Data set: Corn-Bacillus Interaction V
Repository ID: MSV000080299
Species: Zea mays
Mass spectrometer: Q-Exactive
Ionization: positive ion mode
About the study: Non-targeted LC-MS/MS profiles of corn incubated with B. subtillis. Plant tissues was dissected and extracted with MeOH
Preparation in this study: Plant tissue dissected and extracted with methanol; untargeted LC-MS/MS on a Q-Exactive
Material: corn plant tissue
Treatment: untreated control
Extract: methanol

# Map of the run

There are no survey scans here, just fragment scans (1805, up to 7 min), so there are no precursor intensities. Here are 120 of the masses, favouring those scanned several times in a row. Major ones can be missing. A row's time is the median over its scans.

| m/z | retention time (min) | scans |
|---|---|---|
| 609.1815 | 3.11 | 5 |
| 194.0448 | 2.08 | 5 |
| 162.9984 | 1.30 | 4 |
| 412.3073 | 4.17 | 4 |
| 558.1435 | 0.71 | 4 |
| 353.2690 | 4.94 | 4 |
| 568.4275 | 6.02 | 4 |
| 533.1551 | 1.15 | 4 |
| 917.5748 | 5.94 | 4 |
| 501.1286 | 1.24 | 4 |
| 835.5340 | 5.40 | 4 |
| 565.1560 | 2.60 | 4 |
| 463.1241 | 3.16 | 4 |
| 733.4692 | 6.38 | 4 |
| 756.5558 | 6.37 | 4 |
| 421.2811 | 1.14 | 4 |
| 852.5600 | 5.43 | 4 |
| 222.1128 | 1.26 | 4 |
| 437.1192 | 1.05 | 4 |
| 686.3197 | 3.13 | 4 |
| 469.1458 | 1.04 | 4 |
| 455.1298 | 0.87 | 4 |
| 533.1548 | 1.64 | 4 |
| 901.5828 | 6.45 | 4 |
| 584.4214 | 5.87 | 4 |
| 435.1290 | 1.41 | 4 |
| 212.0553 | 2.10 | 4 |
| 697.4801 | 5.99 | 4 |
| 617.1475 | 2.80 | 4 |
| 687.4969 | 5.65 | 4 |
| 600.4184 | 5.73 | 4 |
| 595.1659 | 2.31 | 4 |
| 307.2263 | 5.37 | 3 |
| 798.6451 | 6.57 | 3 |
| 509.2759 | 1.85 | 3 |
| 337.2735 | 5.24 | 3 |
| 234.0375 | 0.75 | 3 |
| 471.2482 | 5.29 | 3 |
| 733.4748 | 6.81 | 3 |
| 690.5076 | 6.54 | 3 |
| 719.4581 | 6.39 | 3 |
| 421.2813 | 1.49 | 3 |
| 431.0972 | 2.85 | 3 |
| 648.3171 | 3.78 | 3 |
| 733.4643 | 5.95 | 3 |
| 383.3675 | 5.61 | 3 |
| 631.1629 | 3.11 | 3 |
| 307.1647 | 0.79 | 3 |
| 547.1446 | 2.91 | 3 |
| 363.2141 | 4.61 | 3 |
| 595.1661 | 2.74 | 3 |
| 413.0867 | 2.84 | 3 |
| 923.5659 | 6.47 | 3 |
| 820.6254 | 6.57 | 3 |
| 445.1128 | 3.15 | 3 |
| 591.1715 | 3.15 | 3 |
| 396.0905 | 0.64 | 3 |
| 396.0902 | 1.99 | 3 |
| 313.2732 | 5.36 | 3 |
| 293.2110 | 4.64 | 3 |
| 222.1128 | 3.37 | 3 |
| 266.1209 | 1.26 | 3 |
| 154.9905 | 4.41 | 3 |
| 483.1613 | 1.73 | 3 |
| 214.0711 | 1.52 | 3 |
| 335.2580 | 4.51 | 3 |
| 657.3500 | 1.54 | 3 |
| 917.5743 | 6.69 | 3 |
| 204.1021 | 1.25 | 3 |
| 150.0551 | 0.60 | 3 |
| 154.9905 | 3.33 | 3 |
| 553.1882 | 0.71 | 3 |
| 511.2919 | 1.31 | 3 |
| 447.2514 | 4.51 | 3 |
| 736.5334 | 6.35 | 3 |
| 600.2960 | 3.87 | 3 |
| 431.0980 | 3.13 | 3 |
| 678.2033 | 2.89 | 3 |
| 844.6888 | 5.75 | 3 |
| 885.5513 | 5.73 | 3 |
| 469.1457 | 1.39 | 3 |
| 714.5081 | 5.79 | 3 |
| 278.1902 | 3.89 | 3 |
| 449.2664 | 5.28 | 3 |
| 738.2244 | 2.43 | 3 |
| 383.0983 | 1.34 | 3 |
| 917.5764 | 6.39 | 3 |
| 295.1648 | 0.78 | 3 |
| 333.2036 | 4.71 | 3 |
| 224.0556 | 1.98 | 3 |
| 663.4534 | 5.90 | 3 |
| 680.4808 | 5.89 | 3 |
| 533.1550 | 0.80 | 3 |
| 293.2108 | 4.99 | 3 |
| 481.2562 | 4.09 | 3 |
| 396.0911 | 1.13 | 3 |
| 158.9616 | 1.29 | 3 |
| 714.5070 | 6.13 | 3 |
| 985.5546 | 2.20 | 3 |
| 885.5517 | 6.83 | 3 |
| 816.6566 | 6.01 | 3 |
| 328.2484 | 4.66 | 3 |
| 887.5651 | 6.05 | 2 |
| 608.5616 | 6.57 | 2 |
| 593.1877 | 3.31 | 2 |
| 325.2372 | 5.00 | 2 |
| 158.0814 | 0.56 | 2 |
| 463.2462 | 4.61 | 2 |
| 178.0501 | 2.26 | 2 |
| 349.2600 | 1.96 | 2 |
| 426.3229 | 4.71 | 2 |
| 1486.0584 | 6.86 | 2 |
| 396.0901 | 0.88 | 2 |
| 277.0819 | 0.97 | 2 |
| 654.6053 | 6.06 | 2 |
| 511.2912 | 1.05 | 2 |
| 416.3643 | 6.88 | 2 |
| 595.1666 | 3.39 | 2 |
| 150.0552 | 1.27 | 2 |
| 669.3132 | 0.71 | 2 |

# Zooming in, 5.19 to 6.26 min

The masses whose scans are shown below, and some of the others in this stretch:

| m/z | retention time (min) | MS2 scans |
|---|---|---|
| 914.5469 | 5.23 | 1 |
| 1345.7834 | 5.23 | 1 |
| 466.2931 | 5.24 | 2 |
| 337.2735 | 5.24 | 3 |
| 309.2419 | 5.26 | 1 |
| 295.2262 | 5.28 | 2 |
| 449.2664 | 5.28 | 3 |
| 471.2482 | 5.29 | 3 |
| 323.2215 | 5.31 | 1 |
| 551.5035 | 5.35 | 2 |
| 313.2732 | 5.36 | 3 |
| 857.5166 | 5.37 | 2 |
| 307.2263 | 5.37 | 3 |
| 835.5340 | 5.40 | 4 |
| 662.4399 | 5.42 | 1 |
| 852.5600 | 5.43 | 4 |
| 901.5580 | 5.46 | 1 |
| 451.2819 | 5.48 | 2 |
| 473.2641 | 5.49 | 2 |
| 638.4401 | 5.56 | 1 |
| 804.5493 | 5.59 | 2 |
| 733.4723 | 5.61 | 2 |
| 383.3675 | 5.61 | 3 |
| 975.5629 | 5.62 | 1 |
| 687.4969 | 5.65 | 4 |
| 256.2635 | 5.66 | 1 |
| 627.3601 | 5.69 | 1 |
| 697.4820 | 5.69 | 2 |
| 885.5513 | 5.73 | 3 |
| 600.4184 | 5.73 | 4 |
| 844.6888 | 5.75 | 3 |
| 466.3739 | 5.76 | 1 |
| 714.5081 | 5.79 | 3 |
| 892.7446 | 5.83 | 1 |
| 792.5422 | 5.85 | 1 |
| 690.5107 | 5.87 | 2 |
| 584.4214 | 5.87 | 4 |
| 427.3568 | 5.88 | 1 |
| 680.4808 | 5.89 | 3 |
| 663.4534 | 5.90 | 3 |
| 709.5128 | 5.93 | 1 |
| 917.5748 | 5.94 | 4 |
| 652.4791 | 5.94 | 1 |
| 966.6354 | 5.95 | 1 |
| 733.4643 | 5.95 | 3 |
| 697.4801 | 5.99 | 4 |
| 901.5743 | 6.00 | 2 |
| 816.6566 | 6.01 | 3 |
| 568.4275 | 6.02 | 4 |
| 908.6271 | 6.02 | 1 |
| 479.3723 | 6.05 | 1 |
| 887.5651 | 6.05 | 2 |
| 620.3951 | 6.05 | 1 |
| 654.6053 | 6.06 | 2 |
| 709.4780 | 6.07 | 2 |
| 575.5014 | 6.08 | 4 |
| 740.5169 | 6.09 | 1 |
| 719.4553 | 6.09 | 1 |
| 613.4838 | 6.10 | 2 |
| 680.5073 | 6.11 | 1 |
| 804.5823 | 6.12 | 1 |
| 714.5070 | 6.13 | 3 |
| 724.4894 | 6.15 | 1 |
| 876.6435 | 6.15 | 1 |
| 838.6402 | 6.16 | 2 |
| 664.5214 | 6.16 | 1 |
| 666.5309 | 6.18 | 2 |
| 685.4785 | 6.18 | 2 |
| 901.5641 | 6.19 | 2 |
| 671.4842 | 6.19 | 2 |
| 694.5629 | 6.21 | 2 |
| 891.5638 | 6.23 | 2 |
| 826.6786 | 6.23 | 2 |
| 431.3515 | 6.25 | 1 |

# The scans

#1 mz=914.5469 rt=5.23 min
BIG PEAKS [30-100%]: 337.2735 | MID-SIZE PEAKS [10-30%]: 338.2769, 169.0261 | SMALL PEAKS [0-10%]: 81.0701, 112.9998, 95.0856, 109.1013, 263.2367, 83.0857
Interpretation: Ion C44H86NO14P2+, likely [2M+NH4]+ of C22H41O7P; structure open. This ion alone may not settle the call.
Peak assignments: 81.0701: C6H9+; 95.0856: C7H11+; 109.1013: C8H13+; 112.9998: CH6O4P+; 169.0261: C4H10O5P+; 263.2367: C18H31O+; 337.2735: C21H37O3+

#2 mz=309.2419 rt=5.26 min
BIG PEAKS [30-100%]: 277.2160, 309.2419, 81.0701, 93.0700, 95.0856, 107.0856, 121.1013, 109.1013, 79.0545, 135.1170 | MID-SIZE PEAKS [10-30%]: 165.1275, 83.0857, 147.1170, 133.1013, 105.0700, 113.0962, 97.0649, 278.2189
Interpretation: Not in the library, but it fragments like FA 18:3;O offset by +14.0157 = +CH2. (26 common, 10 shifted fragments) Likely C19H32O3, observed as [M+H]+. Most simply one more CH2 (methylated form or homolog), position undetermined. The formula is firmer than the structure.
Peak assignments: 79.0545: C6H7+; 81.0701: C6H9+; 83.0857: C6H11+; 93.0700: C7H9+; 95.0856: C7H11+; 97.0649: C6H9O+; 105.0700: C8H9+; 107.0856: C8H11+; 109.1013: C8H13+; 113.0962: C7H13O+; 121.1013: C9H13+; 133.1013: C10H13+; 135.1170: C10H15+; 147.1170: C11H15+; 165.1275: C11H17O+; 277.2160: C18H29O2+ (CH4O lost); 309.2419: C19H33O3+ precursor

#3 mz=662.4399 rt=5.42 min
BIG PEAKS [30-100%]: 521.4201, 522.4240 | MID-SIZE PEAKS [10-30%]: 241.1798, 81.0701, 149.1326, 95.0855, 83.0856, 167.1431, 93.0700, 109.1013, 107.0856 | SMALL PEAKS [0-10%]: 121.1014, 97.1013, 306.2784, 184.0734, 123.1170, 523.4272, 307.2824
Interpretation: Composition C34H65NO9P+; not identified further. Likely class: Glycerophospholipids.
Peak assignments: 81.0701: C6H9+; 83.0856: C6H11+; 93.0700: C7H9+; 95.0855: C7H11+; 97.1013: C7H13+; 107.0856: C8H11+; 109.1013: C8H13+; 121.1014: C9H13+; 123.1170: C9H15+; 149.1326: C11H17+; 167.1431: C11H19O+; 184.0734: C5H15NO4P+; 241.1798: C14H25O3+; 306.2784: C20H36NO+; 521.4201: C32H57O5+

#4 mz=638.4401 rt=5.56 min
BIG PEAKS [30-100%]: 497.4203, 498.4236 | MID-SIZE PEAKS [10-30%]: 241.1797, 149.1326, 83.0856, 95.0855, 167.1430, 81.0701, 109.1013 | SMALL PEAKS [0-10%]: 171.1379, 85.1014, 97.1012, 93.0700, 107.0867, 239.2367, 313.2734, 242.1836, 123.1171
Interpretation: Composition C32H65NO9P+; not identified further. Likely class: Glycerophospholipids.
Peak assignments: 81.0701: C6H9+; 83.0856: C6H11+; 85.1014: C6H13+; 93.0700: C7H9+; 95.0855: C7H11+; 97.1012: C7H13+; 109.1013: C8H13+; 123.1171: C9H15+; 149.1326: C11H17+; 167.1430: C11H19O+; 171.1379: C10H19O2+; 239.2367: C16H31O+; 241.1797: C14H25O3+; 313.2734: C19H37O3+; 497.4203: C30H57O5+

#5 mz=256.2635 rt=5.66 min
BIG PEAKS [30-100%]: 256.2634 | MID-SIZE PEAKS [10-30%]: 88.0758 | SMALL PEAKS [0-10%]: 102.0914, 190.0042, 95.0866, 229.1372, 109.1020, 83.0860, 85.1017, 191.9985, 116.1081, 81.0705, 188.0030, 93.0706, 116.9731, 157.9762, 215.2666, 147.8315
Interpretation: Ion C16H34NO+, likely [M+H]+ of C16H33NO; structure open.
Peak assignments: 81.0705: C6H9+; 83.0860: C6H11+; 85.1017: C6H13+; 88.0758: C4H10NO+; 93.0706: C7H9+; 102.0914: C5H12NO+; 109.1020: C8H13+; 256.2634: C16H34NO+ precursor

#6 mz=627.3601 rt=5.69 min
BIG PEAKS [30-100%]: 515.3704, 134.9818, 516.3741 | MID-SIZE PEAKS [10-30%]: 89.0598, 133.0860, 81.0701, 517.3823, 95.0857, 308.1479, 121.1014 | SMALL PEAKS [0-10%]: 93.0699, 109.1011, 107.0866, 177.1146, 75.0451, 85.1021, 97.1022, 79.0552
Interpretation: Small ions: 121.1014 C9H13+, 109.1011 C8H13+, 95.0857 C7H11+, 93.0699 C7H9+, 89.0598 C4H9O2+, 85.1021 C6H13+, 81.0701 C6H9+. Commonly read as 89.0598 (polyethylene glycol unit), though other structures fit.

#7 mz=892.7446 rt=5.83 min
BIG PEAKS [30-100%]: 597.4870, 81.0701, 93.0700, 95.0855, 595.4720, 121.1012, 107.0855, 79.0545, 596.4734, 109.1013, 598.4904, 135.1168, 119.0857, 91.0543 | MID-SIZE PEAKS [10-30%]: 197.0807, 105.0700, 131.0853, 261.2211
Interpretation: Ion C57H98NO6+, likely [M+NH4]+ of C57H94O6; structure open. Likely class: Glycerolipids.
Peak assignments: 79.0545: C6H7+; 81.0701: C6H9+; 91.0543: C7H7+; 93.0700: C7H9+; 95.0855: C7H11+; 105.0700: C8H9+; 107.0855: C8H11+; 109.1013: C8H13+; 119.0857: C9H11+; 121.1012: C9H13+; 131.0853: C10H11+; 135.1168: C10H15+; 197.0807: C10H13O4+; 261.2211: C18H29O+; 595.4720: C39H63O4+; 597.4870: C39H65O4+

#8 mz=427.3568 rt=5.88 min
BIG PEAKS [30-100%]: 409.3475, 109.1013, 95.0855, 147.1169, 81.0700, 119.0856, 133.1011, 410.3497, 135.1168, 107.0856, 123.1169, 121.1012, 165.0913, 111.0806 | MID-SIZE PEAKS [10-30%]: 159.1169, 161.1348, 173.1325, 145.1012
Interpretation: Composition C29H47O2+; not identified further.
Peak assignments: 81.0700: C6H9+; 95.0855: C7H11+; 107.0856: C8H11+; 109.1013: C8H13+; 111.0806: C7H11O+; 119.0856: C9H11+; 121.1012: C9H13+; 123.1169: C9H15+; 133.1011: C10H13+; 135.1168: C10H15+; 145.1012: C11H13+; 147.1169: C11H15+; 159.1169: C12H15+; 165.0913: C10H13O2+; 173.1325: C13H17+; 409.3475: C29H45O+ (H2O lost)

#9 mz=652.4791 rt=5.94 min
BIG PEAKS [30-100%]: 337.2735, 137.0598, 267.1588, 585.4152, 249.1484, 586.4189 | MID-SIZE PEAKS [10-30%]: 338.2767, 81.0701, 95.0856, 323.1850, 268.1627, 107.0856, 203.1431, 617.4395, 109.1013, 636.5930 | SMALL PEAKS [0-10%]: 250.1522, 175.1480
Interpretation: Ion C37H66NO8+, likely [M+NH4]+ of C37H62O8; structure open.
Peak assignments: 81.0701: C6H9+; 95.0856: C7H11+; 107.0856: C8H11+; 109.1013: C8H13+; 137.0598: C8H9O2+; 175.1480: C13H19+; 203.1431: C14H19O+; 249.1484: C15H21O3+; 267.1588: C15H23O4+; 323.1850: C18H27O5+; 337.2735: C21H37O3+; 585.4152: C36H57O6+; 617.4395: C37H61O7+ (H2O + NH3 lost)

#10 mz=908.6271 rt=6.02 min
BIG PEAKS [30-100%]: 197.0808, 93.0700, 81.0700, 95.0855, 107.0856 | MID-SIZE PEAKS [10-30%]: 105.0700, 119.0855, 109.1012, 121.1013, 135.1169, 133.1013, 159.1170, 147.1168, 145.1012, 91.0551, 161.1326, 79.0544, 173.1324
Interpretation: Small ions: 173.1324 C13H17+, 161.1326 C12H17+, 159.1170 C12H15+, 147.1168 C11H15+, 145.1012 C11H13+, 135.1169 C10H15+, 133.1013 C10H13+, 121.1013 C9H13+, 119.0855 C9H11+, 109.1012 C8H13+, 107.0856 C8H11+, 105.0700 C8H9+, 95.0855 C7H11+, 93.0700 C7H9+, 91.0551 C7H7+, 81.0700 C6H9+, 79.0544 C6H7+. Commonly read as 91.0551 (benzyl or tropylium), though other structures fit.

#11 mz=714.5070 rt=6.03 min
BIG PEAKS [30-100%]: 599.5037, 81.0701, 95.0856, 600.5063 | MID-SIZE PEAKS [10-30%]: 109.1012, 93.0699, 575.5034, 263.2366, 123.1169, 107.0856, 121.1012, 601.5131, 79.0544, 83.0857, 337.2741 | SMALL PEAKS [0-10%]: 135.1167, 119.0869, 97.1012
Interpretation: Ion formula probably C39H73NO8P+.
Peak assignments: 79.0544: C6H7+; 81.0701: C6H9+; 83.0857: C6H11+; 93.0699: C7H9+; 95.0856: C7H11+; 97.1012: C7H13+; 107.0856: C8H11+; 109.1012: C8H13+; 121.1012: C9H13+; 123.1169: C9H15+; 135.1167: C10H15+; 263.2366: C18H31O+; 337.2741: C21H37O3+; 575.5034: C37H67O4+

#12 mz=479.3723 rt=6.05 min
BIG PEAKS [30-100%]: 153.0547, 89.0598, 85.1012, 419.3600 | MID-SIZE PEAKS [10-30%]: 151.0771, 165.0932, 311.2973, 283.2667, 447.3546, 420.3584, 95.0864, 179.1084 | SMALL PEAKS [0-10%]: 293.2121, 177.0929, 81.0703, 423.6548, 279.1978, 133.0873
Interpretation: Ion formula probably C29H51O5+. This scan alone may not settle the call.
Peak assignments: 81.0703: C6H9+; 85.1012: C6H13+; 95.0864: C7H11+; 153.0547: C8H9O3+; 293.2121: C18H29O3+; 420.3584: C27H48O3+•

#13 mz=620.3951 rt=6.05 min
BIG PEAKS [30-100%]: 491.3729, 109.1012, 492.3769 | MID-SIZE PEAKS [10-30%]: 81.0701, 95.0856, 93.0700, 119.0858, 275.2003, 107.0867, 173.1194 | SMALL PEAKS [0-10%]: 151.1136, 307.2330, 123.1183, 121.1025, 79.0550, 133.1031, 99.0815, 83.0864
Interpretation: Small ions: 119.0858 C9H11+, 109.1012 C8H13+, 95.0856 C7H11+, 93.0700 C7H9+, 83.0864 C6H11+, 81.0701 C6H9+, 79.0550 C6H7+.

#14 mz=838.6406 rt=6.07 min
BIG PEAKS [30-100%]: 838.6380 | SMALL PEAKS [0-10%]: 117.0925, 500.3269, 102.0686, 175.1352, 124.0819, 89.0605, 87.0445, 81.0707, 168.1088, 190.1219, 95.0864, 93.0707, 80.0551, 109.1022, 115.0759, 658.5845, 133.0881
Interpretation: Ion formula probably C46H89NNaO10+. This ion alone may not settle the call.
Peak assignments: 81.0707: C6H9+; 87.0445: C4H7O2+; 93.0707: C7H9+; 95.0864: C7H11+; 115.0759: C6H11O2+; 175.1352: C12H17N+•; 190.1219: C12H16NO+; 838.6380: C46H89NNaO10+ precursor

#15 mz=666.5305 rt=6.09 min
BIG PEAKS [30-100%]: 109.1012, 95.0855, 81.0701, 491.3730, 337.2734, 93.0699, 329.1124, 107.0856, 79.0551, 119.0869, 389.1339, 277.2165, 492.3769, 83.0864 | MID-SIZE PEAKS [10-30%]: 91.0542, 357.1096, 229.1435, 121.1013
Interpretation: Small ions: 121.1013 C9H13+, 109.1012 C8H13+, 107.0856 C8H11+, 95.0855 C7H11+, 93.0699 C7H9+, 91.0542 C7H7+, 83.0864 C6H11+, 81.0701 C6H9+, 79.0551 C6H7+. Commonly read as 91.0542 (benzyl or tropylium), though other structures fit.

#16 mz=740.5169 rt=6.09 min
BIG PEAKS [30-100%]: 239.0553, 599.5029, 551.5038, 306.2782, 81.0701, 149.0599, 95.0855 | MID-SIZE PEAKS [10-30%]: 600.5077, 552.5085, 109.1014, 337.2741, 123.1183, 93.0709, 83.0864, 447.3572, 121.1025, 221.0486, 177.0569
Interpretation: Small ions: 109.1014 C8H13+, 95.0855 C7H11+, 83.0864 C6H11+, 81.0701 C6H9+.

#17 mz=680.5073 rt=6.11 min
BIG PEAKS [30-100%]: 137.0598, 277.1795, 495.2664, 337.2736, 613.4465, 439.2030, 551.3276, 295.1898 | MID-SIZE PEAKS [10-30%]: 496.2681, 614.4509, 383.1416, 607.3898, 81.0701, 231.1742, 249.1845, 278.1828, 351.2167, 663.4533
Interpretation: Ion C39H70NO8+, likely [M+NH4]+ of C39H66O8; structure open.
Peak assignments: 81.0701: C6H9+; 137.0598: C8H9O2+; 231.1742: C16H23O+; 249.1845: C16H25O2+; 277.1795: C17H25O3+; 295.1898: C17H27O4+; 337.2736: C21H37O3+; 351.2167: C20H31O5+; 613.4465: C38H61O6+

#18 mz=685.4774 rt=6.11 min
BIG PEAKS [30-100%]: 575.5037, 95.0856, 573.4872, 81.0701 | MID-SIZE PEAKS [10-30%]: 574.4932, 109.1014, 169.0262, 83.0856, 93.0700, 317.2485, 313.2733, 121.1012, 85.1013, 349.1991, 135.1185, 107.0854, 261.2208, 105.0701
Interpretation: Tentatively CCC=CCC=CCC=CCCCCCCCC(=O)OC(COC(=O)CCCCCCCCCCCCCCC)COP(=O)(O)OC or a related isomer (C38H69O8P, [M+H]+).
Peak assignments: 81.0701: C6H9+; 83.0856: C6H11+; 85.1013: C6H13+; 93.0700: C7H9+; 95.0856: C7H11+; 105.0701: C8H9+; 107.0854: C8H11+; 109.1014: C8H13+; 121.1012: C9H13+; 169.0262: C4H10O5P+; 261.2208: C18H29O+; 313.2733: C19H37O3+; 317.2485: C21H33O2+; 573.4872: C37H65O4+; 575.5037: C37H67O4+

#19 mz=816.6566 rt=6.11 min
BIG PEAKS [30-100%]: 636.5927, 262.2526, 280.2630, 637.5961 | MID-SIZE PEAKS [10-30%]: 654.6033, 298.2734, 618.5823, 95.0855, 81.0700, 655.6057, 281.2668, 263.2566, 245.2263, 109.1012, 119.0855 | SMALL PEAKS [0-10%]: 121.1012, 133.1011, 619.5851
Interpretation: A weak lead: HexCer 40:1;O4, C46H89NO10, [M+H]+.
Peak assignments: 81.0700: C6H9+; 95.0855: C7H11+; 109.1012: C8H13+; 119.0855: C9H11+; 121.1012: C9H13+; 133.1011: C10H13+; 245.2263: C18H29+; 262.2526: C18H32N+; 280.2630: C18H34NO+; 298.2734: C18H36NO2+; 618.5823: C40H76NO3+; 636.5927: C40H78NO4+; 654.6033: C40H80NO5+

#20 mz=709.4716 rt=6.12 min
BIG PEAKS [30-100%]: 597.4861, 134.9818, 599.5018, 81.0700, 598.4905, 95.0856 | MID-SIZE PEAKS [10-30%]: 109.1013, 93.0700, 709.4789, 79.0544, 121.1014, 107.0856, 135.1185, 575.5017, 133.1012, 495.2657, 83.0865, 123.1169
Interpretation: Small ions: 133.1012 C10H13+, 123.1169 C9H15+, 121.1014 C9H13+, 109.1013 C8H13+, 107.0856 C8H11+, 95.0856 C7H11+, 93.0700 C7H9+, 81.0700 C6H9+, 79.0544 C6H7+.

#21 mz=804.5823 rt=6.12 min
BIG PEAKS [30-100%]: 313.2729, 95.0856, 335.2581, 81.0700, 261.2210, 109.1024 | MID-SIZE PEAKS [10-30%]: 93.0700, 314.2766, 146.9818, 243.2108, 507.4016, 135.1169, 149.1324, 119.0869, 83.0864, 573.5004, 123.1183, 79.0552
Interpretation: Small ions: 149.1324 C11H17+, 135.1169 C10H15+, 95.0856 C7H11+, 93.0700 C7H9+, 83.0864 C6H11+, 81.0700 C6H9+.

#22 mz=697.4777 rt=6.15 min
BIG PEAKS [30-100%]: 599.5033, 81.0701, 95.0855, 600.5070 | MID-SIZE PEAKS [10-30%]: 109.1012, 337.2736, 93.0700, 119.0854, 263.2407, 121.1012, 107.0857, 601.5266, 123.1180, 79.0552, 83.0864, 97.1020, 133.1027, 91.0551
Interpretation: A weak lead: PA 36:4, C39H69O8P, [M+H]+.
Peak assignments: 79.0552: C6H7+; 81.0701: C6H9+; 83.0864: C6H11+; 91.0551: C7H7+; 93.0700: C7H9+; 95.0855: C7H11+; 97.1020: C7H13+; 107.0857: C8H11+; 109.1012: C8H13+; 119.0854: C9H11+; 121.1012: C9H13+; 337.2736: C21H37O3+; 599.5033: C39H67O4+ (H3PO4 lost)

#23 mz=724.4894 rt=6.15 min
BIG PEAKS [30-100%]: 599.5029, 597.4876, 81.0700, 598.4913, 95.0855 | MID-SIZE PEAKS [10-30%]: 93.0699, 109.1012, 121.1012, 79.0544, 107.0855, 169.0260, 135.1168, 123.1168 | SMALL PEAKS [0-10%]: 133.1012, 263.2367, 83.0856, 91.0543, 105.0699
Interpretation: Ion formula probably C38H72NNaO8P+. This ion alone may not settle the call.
Peak assignments: 79.0544: C6H7+; 81.0700: C6H9+; 83.0856: C6H11+; 91.0543: C7H7+; 93.0699: C7H9+; 95.0855: C7H11+; 105.0699: C8H9+; 107.0855: C8H11+; 109.1012: C8H13+; 121.1012: C9H13+; 123.1168: C9H15+; 133.1012: C10H13+; 135.1168: C10H15+; 263.2367: C18H31O+; 599.5029: C37H68NaO4+

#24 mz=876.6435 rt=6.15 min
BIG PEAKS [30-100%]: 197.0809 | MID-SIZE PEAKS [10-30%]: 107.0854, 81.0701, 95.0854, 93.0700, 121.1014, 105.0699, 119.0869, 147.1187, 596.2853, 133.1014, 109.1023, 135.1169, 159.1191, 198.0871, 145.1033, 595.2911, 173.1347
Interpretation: Small ions: 135.1169 C10H15+, 133.1014 C10H13+, 121.1014 C9H13+, 107.0854 C8H11+, 105.0699 C8H9+, 95.0854 C7H11+, 93.0700 C7H9+, 81.0701 C6H9+.

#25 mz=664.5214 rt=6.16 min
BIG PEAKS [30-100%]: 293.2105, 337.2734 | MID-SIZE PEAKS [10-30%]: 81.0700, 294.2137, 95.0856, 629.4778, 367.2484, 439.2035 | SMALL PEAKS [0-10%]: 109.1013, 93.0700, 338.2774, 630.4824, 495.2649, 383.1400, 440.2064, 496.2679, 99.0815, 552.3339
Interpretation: Small ions: 109.1013 C8H13+, 95.0856 C7H11+, 93.0700 C7H9+, 81.0700 C6H9+.

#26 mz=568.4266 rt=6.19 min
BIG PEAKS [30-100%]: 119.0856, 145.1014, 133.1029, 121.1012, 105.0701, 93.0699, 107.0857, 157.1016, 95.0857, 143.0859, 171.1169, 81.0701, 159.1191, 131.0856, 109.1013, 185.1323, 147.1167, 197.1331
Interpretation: Small ions: 171.1169 C13H15+, 157.1016 C12H13+, 147.1167 C11H15+, 145.1014 C11H13+, 143.0859 C11H11+, 131.0856 C10H11+, 121.1012 C9H13+, 119.0856 C9H11+, 109.1013 C8H13+, 107.0857 C8H11+, 105.0701 C8H9+, 95.0857 C7H11+, 93.0699 C7H9+, 81.0701 C6H9+.

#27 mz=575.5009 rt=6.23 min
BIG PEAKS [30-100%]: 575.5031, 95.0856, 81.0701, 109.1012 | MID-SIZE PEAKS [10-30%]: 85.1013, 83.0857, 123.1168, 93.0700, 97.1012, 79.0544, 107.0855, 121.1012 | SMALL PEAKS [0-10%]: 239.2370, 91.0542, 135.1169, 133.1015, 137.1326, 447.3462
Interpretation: Small ions: 137.1326 C10H17+, 135.1169 C10H15+, 133.1015 C10H13+, 123.1168 C9H15+, 121.1012 C9H13+, 109.1012 C8H13+, 107.0855 C8H11+, 97.1012 C7H13+, 95.0856 C7H11+, 93.0700 C7H9+, 91.0542 C7H7+, 85.1013 C6H13+, 83.0857 C6H11+, 81.0701 C6H9+, 79.0544 C6H7+. Tentative formulas, best first: C37H67O4+ 0.43.

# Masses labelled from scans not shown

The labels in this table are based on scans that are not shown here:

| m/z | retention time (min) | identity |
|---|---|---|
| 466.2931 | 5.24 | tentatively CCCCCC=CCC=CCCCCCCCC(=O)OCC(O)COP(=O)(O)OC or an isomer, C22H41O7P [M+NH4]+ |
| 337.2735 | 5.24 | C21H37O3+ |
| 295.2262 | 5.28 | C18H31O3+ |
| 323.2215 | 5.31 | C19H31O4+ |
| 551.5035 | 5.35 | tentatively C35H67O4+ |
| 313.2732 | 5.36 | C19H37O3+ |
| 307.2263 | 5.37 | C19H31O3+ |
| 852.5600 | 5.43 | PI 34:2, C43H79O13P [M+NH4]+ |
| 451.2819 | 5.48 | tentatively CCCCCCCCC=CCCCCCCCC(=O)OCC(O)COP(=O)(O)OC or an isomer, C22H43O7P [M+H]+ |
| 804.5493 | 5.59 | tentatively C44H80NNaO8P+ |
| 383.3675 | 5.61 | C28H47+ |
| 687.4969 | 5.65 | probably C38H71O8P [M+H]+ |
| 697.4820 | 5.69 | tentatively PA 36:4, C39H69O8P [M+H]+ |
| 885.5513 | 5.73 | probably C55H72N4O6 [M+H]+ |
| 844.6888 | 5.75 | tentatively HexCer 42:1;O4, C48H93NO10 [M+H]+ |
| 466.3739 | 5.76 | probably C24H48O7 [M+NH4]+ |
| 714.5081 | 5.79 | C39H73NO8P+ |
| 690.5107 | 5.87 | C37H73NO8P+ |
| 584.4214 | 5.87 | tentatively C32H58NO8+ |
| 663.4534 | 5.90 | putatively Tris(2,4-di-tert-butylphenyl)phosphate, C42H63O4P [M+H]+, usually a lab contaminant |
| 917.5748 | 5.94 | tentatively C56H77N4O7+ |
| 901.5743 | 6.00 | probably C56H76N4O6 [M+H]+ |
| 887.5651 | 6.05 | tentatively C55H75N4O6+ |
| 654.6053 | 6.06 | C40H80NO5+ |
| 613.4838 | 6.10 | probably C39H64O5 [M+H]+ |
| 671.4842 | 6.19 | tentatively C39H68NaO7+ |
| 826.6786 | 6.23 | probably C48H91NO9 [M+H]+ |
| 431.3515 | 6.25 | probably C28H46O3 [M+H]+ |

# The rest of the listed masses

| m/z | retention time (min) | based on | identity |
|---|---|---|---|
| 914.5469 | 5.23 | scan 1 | probably C22H41O7P [2M+NH4]+ |
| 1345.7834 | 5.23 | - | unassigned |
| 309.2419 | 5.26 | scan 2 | probably C19H32O3 [M+H]+ |
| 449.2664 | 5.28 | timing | probably [M+H]+ of the molecule that gives 466.2931 (tentatively CCCCCC=CCC=CCCCCCCCC(=O)OCC(O)COP(=O)(O)OC or an isomer) |
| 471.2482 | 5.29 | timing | probably [M+Na]+ of the molecule that gives 466.2931 (tentatively CCCCCC=CCC=CCCCCCCCC(=O)OCC(O)COP(=O)(O)OC or an isomer) |
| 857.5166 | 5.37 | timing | probably [M+Na]+ of the molecule that gives 852.5600 (PI 34:2) |
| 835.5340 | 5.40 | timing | probably [M+H]+ of the molecule that gives 852.5600 (PI 34:2) |
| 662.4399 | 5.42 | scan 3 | C34H65NO9P+ |
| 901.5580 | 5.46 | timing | probably [2M+H]+ of the molecule that gives 451.2819 (tentatively CCCCCCCCC=CCCCCCCCC(=O)OCC(O)COP(=O)(O)OC or an isomer) |
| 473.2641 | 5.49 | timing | probably [M+Na]+ of the molecule that gives 451.2819 (tentatively CCCCCCCCC=CCCCCCCCC(=O)OCC(O)COP(=O)(O)OC or an isomer) |
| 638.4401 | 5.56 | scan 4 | C32H65NO9P+ |
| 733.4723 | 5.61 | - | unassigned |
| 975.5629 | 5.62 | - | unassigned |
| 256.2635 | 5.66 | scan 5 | probably C16H33NO [M+H]+ |
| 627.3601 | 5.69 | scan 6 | unassigned |
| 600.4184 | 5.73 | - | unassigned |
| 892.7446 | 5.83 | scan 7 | probably C57H94O6 [M+NH4]+ |
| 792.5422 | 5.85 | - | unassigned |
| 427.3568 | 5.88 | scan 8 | C29H47O2+ |
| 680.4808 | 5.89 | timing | probably [M+NH4]+ of the molecule that gives 663.4534 (putatively Tris(2,4-di-tert-butylphenyl)phosphate), usually a lab contaminant |
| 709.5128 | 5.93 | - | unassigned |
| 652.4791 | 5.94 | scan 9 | probably C37H62O8 [M+NH4]+ |
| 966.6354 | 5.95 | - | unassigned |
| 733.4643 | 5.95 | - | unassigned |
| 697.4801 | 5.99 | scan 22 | tentatively PA 36:4, C39H69O8P [M+H]+ |
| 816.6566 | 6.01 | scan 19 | tentatively HexCer 40:1;O4, C46H89NO10 [M+H]+ |
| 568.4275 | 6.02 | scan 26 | unassigned |
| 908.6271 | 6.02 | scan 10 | unassigned |
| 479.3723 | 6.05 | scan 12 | tentatively C29H51O5+ |
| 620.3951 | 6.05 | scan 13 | unassigned |
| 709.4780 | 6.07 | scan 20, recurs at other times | unassigned (perhaps background, or a peak's tail) |
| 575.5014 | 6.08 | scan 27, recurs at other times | unassigned (perhaps background, or a peak's tail) |
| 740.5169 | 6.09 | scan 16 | unassigned |
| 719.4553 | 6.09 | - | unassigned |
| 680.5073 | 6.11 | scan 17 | probably C39H66O8 [M+NH4]+ |
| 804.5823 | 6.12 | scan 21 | unassigned |
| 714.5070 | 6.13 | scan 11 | tentatively C39H73NO8P+ |
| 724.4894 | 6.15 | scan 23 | tentatively C38H72NNaO8P+ |
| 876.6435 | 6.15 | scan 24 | unassigned |
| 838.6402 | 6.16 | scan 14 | tentatively C46H89NNaO10+ |
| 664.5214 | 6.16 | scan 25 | unassigned |
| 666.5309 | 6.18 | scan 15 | unassigned |
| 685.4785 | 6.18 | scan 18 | tentatively CCC=CCC=CCC=CCCCCCCCC(=O)OC(COC(=O)CCCCCCCCCCCCCCC)COP(=O)(O)OC or an isomer, C38H69O8P [M+H]+ |
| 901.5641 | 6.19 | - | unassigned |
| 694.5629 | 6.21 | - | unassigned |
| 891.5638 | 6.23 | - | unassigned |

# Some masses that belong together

- At 5.24 min, 3 masses probably come from one molecule, tentatively CCCCCC=CCC=CCCCCCCCC(=O)OCC(O)COP(=O)(O)OC or an isomer (C22H41O7P): 466.2931 [M+NH4]+, 449.2664 [M+H]+ and 471.2482 [M+Na]+.
- At 5.43 min, 3 masses probably come from one molecule, PI 34:2 (C43H79O13P): 852.5600 [M+NH4]+, 835.5340 [M+H]+ and 857.5166 [M+Na]+.
- At 5.48 min, 3 masses probably come from one molecule, tentatively CCCCCCCCC=CCCCCCCCC(=O)OCC(O)COP(=O)(O)OC or an isomer (C22H43O7P): 451.2819 [M+H]+, 473.2641 [M+Na]+ and 901.5580 [2M+H]+.
- At 5.90 min, 2 masses probably come from one molecule, putatively Tris(2,4-di-tert-butylphenyl)phosphate (C42H63O4P), usually a lab contaminant: 663.4534 [M+H]+ and 680.4808 [M+NH4]+.